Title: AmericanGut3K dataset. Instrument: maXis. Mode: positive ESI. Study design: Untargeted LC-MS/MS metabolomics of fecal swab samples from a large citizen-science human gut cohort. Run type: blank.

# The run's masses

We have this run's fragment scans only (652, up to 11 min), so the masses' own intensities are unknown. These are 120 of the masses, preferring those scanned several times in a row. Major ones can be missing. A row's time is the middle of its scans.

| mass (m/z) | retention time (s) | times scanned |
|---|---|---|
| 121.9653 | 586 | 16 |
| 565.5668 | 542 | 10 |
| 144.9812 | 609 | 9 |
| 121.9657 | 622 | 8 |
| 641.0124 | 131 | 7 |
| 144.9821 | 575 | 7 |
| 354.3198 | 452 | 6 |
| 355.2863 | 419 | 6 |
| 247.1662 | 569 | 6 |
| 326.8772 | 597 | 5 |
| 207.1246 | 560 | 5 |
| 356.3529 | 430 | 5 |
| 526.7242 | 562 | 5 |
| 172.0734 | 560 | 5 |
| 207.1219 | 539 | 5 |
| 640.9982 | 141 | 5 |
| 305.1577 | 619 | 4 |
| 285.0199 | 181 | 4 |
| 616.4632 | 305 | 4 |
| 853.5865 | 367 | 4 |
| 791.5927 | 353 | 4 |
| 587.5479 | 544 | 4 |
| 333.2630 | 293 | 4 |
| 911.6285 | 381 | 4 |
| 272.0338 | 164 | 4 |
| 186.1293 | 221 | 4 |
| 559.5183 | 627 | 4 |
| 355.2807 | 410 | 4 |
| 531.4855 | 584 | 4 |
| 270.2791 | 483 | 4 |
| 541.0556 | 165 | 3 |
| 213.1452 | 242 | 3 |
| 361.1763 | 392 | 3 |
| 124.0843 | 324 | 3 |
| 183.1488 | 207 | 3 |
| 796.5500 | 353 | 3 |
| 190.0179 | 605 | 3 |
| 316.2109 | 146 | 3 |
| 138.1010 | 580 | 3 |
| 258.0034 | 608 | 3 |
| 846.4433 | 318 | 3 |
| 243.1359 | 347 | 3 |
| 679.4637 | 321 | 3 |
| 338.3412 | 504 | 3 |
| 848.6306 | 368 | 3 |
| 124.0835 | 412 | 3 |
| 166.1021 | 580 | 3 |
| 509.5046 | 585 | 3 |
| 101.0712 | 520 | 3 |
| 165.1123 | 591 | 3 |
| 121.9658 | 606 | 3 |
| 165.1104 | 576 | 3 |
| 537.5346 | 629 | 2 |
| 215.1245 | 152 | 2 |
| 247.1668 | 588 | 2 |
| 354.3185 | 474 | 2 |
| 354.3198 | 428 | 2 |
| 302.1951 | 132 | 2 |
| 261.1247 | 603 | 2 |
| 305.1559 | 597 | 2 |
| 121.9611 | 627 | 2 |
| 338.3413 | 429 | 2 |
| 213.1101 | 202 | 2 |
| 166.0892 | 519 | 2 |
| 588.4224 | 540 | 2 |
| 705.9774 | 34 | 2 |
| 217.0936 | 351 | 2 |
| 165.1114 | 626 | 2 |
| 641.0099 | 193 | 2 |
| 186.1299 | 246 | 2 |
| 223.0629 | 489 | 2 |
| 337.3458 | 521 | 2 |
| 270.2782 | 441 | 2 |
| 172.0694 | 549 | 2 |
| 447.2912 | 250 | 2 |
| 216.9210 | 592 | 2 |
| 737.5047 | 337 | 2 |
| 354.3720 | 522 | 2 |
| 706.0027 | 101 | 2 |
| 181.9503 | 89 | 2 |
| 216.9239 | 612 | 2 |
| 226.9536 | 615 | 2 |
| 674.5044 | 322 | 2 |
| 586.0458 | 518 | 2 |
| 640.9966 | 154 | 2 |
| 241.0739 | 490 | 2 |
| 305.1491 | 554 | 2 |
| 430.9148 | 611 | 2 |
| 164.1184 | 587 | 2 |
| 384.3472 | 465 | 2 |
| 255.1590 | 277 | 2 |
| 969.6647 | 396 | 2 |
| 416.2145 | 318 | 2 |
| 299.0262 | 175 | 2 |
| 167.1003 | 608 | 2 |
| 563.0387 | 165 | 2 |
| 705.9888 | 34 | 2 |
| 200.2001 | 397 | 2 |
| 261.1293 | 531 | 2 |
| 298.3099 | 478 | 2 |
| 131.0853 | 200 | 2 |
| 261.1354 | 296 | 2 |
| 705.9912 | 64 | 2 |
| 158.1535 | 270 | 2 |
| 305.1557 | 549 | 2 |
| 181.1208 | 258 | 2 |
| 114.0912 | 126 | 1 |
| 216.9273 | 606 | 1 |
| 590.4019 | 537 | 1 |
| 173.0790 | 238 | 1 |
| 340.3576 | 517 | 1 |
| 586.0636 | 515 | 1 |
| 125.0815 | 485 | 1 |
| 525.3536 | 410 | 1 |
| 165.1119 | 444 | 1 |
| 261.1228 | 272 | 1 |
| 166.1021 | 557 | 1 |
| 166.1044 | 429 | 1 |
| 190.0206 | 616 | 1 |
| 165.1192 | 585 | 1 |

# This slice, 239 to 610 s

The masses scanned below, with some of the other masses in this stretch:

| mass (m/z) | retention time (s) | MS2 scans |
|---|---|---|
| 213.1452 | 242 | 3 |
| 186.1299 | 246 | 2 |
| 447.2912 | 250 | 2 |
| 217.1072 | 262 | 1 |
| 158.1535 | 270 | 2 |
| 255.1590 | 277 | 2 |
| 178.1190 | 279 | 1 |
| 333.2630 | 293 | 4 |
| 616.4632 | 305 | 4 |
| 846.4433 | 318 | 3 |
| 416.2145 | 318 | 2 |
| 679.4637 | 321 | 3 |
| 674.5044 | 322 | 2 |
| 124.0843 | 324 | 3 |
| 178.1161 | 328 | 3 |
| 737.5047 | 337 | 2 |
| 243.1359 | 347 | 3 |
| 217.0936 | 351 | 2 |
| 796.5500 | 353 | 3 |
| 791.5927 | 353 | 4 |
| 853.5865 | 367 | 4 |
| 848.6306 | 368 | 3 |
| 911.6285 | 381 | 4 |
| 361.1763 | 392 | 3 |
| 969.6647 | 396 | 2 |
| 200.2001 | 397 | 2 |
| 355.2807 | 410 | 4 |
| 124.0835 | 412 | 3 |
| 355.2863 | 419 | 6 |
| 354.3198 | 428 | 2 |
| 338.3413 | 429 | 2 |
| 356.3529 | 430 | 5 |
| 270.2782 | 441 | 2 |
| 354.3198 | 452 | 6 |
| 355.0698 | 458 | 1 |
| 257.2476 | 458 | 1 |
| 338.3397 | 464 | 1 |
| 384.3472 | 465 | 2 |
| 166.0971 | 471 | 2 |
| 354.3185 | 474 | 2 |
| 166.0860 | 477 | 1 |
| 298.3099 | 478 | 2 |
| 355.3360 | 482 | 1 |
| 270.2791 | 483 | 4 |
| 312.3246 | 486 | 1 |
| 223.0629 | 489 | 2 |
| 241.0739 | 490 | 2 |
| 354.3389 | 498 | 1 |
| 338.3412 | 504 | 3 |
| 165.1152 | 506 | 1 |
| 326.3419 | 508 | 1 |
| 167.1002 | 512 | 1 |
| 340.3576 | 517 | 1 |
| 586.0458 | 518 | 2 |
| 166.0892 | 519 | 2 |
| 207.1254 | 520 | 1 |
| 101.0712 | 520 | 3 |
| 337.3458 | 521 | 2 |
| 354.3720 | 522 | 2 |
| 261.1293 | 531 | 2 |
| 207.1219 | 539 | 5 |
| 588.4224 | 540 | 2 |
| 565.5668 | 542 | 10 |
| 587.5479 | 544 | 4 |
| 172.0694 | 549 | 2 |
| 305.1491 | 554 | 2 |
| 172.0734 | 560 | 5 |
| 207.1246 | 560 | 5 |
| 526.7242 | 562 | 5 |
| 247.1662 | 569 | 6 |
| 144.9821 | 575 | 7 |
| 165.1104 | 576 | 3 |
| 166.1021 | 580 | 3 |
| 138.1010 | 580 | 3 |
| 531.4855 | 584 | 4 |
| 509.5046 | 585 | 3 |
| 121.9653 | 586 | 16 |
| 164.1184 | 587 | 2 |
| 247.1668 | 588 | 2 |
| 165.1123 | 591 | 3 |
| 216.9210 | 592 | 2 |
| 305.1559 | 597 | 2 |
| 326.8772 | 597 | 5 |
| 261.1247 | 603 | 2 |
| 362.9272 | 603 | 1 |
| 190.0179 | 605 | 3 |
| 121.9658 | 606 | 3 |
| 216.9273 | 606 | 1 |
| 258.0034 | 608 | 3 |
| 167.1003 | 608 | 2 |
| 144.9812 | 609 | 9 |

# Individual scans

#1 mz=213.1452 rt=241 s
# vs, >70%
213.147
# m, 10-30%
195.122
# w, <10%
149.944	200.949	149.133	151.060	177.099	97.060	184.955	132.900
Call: Ion formula probably C10H22NaO3+. Another ion of the same compound would help confirm this.

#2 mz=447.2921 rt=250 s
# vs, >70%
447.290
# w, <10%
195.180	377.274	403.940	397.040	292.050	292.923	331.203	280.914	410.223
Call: Ion formula probably C21H44NaO8+. Another ion of the same compound would help confirm this.

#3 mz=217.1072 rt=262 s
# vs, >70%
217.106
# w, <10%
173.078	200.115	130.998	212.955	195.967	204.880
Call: Ion formula probably C10H17O5+. Possibly formed in the source.

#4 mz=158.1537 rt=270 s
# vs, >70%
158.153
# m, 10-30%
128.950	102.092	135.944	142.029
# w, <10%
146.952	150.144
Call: Ion formula probably C9H20NO+.

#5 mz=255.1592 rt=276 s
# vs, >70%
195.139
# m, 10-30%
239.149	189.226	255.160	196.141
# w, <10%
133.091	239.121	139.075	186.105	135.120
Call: Ion formula C14H23O4+; adduct and structure open. This scan alone may not settle the call.

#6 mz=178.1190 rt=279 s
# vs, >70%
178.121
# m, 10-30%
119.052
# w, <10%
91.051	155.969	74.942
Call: Ion formula probably C9H17NNaO+. This scan alone may not settle the call.

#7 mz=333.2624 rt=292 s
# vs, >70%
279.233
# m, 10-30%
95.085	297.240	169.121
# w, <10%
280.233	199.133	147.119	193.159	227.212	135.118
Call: Ion formula probably C18H37O5+.

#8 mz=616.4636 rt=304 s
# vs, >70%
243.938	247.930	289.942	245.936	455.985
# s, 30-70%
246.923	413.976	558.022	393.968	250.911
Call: Ion formula probably C30H66NO11+. This scan alone may not settle the call. Some main peaks are unassigned, so the spectrum may be mixed.

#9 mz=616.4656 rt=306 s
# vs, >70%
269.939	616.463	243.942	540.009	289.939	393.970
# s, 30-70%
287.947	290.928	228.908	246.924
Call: Ion formula probably C30H66NO11+. This scan alone may not settle the call. Some main peaks are unassigned, so the spectrum may be mixed.

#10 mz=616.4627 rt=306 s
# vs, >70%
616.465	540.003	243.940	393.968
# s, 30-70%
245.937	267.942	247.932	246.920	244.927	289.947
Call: Ion formula probably C30H66NO11+. This scan alone may not settle the call. Some main peaks are unassigned, so the spectrum may be mixed.

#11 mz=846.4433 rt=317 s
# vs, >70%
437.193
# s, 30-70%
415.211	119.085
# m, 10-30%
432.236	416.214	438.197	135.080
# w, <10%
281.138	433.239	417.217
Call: Ion formula probably C48H64NO12+. Another ion of the same compound would help confirm this. Confidence 0.66.
Assigned peaks: 119.085 C9H11+ | 135.080 C9H11O+ | 281.138 C15H21O5+ | 415.211 C24H31O6+ | 432.236 C24H34NO6+ | 437.193 C26H29O6+

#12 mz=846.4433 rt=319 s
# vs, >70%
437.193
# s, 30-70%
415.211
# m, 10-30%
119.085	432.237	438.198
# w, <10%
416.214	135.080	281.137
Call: Ion formula probably C48H64NO12+. Another ion of the same compound would help confirm this. Confidence 0.68.
Assigned peaks: 119.085 C9H11+ | 135.080 C9H11O+ | 281.137 C15H21O5+ | 415.211 C24H31O6+ | 432.237 C24H34NO6+ | 437.193 C26H29O6+

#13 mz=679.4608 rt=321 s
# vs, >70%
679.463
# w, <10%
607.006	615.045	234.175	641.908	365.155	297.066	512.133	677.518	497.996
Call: Ion formula probably C33H68NaO12+. Another ion of the same compound would help confirm this.

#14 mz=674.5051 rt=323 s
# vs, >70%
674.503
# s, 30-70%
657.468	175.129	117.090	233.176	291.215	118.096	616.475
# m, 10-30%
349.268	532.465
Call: Ion formula C33H72NO12+; adduct and structure open. This scan alone may not settle the call.

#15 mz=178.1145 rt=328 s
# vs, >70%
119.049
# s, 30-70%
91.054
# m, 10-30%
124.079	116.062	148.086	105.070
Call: No confident formula. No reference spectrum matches.

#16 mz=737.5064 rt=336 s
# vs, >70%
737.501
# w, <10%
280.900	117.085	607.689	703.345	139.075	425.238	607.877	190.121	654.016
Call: Ion formula probably C36H74NaO13+. Another ion of the same compound would help confirm this.

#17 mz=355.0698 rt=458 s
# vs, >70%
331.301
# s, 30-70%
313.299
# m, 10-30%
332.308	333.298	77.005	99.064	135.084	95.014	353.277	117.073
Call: No confident formula. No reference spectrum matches.

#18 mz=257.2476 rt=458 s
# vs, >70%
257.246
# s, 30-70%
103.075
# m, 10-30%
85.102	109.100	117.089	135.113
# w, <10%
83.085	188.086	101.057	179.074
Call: Ion C16H33O2+, likely [M+H]+ of C16H32O2; structure open.

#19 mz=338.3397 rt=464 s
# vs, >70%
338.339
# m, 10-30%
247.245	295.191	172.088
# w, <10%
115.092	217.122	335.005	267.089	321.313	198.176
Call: Ion formula probably C22H44NO+. This scan alone may not settle the call.

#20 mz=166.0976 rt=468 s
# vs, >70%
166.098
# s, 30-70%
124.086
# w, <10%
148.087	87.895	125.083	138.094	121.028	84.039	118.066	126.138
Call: Ion C8H12N3O+, likely [M+H]+ of C8H11N3O; structure open. Confidence 0.82.
Assigned peaks: 124.086 C6H10N3+ | 148.087 C8H10N3+ | 166.098 C8H12N3O+ (precursor)
Ranked candidates for C8H11N3O [M+H]+: N-(2,4-diaminophenyl)acetamide, CC(=O)Nc1ccc(N)cc1N, p=0.06 | CC(=O)Nc1ccc(C)c(N)n1 (in silico), p=0.05 | CC(=O)Nc1nc(N)ccc1C (in silico), p=0.04 | CC(=O)Nc1cc(C)cc(N)n1 (in silico), p=0.04 | none of these, p=0.81

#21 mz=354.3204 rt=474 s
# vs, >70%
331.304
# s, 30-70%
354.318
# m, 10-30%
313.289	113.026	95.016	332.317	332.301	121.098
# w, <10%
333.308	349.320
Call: No confident formula. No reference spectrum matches.

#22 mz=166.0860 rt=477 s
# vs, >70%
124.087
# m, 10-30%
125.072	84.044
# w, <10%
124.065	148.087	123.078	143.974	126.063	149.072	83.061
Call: Ion formula probably C9H12NO2+. This scan alone may not settle the call.

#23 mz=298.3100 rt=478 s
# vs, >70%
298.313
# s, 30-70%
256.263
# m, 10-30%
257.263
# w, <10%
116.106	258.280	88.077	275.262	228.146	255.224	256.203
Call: Losses from the precursor: C3H6 to 256.263. Candidate ion formulas, none certain: C19H40NO+, score 0.40. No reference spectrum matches.

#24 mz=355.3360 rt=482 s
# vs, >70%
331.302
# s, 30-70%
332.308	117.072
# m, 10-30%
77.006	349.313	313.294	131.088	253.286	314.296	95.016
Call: No confident formula. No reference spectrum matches.

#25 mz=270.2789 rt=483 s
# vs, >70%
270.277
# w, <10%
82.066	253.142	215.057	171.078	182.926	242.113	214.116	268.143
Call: Ion formula probably C17H36NO+.

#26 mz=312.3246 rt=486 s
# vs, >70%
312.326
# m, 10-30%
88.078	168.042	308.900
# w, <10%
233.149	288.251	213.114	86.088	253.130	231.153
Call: Ion formula C20H42NO+; adduct and structure open. This scan alone may not settle the call.

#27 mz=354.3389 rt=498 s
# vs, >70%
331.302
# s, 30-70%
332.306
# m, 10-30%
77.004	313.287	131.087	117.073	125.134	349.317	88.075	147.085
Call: Fragments with one fitting formula: 88.075 C4H10NO+. No confident formula. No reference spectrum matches.

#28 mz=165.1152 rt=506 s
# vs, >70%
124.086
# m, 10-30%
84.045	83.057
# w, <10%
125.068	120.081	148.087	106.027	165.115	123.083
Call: Fragments with one fitting formula: 120.081 C8H10N+. No confident formula. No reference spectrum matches.

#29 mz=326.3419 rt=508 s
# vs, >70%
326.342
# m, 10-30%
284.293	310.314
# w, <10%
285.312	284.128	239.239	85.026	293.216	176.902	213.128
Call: Ion formula probably C21H44NO+.

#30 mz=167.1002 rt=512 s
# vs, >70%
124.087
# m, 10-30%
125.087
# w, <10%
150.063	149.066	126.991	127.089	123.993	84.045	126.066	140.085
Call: Ion C8H12N3O+, likely [M+H]+ of C8H11N3O; structure open. The selected precursor is its M+1 isotope peak. Confidence 0.77.

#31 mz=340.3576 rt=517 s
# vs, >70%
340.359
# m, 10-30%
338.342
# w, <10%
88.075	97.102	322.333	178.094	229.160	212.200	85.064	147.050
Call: Ion formula probably C22H46NO+.

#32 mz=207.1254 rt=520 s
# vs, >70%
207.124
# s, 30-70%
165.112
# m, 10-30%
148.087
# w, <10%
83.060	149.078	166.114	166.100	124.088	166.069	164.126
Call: Ion formula C10H15N4O+; adduct and structure open. This scan alone may not settle the call.

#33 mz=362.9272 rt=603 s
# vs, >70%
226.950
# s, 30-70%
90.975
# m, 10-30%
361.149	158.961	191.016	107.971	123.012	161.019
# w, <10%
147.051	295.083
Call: Likely salt cluster ion. This scan alone may not settle the call. Confidence 0.72.

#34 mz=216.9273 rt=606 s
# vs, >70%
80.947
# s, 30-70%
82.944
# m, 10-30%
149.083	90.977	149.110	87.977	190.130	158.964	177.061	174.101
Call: Likely inorganic or metal-containing ion. This scan alone may not settle the call. Confidence 0.76.

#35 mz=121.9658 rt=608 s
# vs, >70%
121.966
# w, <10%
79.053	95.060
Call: Likely inorganic or metal-containing ion. This scan alone may not settle the call. Confidence 0.67.

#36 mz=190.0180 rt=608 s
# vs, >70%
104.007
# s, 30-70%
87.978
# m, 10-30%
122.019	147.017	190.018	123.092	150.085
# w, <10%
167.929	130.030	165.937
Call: No confident formula. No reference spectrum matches.

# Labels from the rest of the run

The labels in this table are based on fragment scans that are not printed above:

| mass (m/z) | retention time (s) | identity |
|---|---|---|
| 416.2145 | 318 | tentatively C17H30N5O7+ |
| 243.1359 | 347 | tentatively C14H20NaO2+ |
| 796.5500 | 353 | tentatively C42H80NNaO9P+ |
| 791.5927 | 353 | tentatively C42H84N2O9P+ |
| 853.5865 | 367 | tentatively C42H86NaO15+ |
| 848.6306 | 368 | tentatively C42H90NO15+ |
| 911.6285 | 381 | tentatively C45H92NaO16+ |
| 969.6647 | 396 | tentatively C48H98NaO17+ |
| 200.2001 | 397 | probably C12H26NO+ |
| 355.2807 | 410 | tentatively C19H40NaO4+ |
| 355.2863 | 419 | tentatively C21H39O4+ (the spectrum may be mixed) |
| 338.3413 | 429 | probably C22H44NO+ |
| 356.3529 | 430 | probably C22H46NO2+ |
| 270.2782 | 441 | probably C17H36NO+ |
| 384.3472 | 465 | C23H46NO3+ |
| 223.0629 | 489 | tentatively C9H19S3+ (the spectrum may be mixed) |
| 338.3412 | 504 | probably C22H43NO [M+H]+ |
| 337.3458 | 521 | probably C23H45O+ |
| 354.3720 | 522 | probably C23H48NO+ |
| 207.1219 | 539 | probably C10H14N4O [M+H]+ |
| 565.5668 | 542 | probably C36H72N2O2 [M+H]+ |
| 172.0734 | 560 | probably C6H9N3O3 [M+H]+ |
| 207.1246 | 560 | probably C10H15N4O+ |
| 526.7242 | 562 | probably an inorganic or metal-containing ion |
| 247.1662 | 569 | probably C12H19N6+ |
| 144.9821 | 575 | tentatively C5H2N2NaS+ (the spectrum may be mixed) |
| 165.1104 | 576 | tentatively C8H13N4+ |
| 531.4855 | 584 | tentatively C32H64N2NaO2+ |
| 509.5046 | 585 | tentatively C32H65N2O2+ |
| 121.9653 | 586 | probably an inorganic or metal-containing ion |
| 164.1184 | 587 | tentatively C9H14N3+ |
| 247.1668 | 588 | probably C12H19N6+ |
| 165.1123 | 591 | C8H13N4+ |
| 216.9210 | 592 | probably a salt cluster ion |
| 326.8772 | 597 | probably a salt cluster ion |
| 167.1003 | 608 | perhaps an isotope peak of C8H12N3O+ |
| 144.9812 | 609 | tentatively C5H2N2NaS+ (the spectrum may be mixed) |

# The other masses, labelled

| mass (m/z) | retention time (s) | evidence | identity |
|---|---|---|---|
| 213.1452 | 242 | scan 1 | tentatively C10H22NaO3+ |
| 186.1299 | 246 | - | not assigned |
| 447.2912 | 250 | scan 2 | tentatively C21H44NaO8+ |
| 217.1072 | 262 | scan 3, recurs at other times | tentatively C10H17O5+ (perhaps background, or a peak's tail) |
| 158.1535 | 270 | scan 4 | tentatively C9H20NO+ |
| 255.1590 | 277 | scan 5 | probably C14H23O4+ |
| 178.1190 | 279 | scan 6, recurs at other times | tentatively C9H17NNaO+ (perhaps background, or a peak's tail) |
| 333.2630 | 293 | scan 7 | tentatively C18H37O5+ |
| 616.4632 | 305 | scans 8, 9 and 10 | tentatively C30H66NO11+ (the spectrum may be mixed) |
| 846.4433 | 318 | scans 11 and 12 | tentatively C48H64NO12+ |
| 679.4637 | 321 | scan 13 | tentatively C33H68NaO12+ |
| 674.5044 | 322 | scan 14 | probably C33H72NO12+ |
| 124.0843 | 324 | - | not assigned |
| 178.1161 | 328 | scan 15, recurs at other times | not assigned (perhaps background, or a peak's tail) |
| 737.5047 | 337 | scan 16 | tentatively C36H74NaO13+ |
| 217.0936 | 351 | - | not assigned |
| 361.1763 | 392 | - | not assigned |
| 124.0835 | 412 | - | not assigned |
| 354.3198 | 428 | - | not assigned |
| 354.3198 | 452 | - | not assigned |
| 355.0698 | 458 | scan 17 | not assigned |
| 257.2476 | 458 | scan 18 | probably C16H32O2 [M+H]+ |
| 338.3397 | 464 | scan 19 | tentatively C22H44NO+ |
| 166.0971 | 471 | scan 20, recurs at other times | probably C8H11N3O [M+H]+ (perhaps background, or a peak's tail) |
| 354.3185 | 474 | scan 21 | not assigned |
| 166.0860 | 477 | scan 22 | tentatively C9H12NO2+ |
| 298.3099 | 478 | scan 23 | not assigned |
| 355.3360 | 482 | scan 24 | not assigned |
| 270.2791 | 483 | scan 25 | tentatively C17H36NO+ |
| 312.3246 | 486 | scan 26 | probably C20H42NO+ |
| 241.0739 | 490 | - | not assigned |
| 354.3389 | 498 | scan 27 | not assigned |
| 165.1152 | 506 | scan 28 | not assigned |
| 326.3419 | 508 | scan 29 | tentatively C21H44NO+ |
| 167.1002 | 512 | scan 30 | perhaps an isotope peak of C8H12N3O+ |
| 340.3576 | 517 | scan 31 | tentatively C22H46NO+ |
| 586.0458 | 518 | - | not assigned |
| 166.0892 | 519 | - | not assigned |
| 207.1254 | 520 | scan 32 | probably C10H15N4O+ |
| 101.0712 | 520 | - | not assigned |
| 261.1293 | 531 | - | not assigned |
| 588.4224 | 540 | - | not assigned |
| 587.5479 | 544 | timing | probably [M+Na]+ of the molecule that gives 565.5668 (C36H72N2O2) |
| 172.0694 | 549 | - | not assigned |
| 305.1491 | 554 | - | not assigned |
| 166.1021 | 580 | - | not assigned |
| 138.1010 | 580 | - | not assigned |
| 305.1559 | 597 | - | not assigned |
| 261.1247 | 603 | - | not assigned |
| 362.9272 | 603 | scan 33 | probably a salt cluster ion |
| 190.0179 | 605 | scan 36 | not assigned |
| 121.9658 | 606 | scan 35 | probably an inorganic or metal-containing ion |
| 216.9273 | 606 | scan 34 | probably an inorganic or metal-containing ion |
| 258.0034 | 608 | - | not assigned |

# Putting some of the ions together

- At 542 s, 2 masses probably come from one molecule, C36H72N2O2: 565.5668 [M+H]+ and 587.5479 [M+Na]+.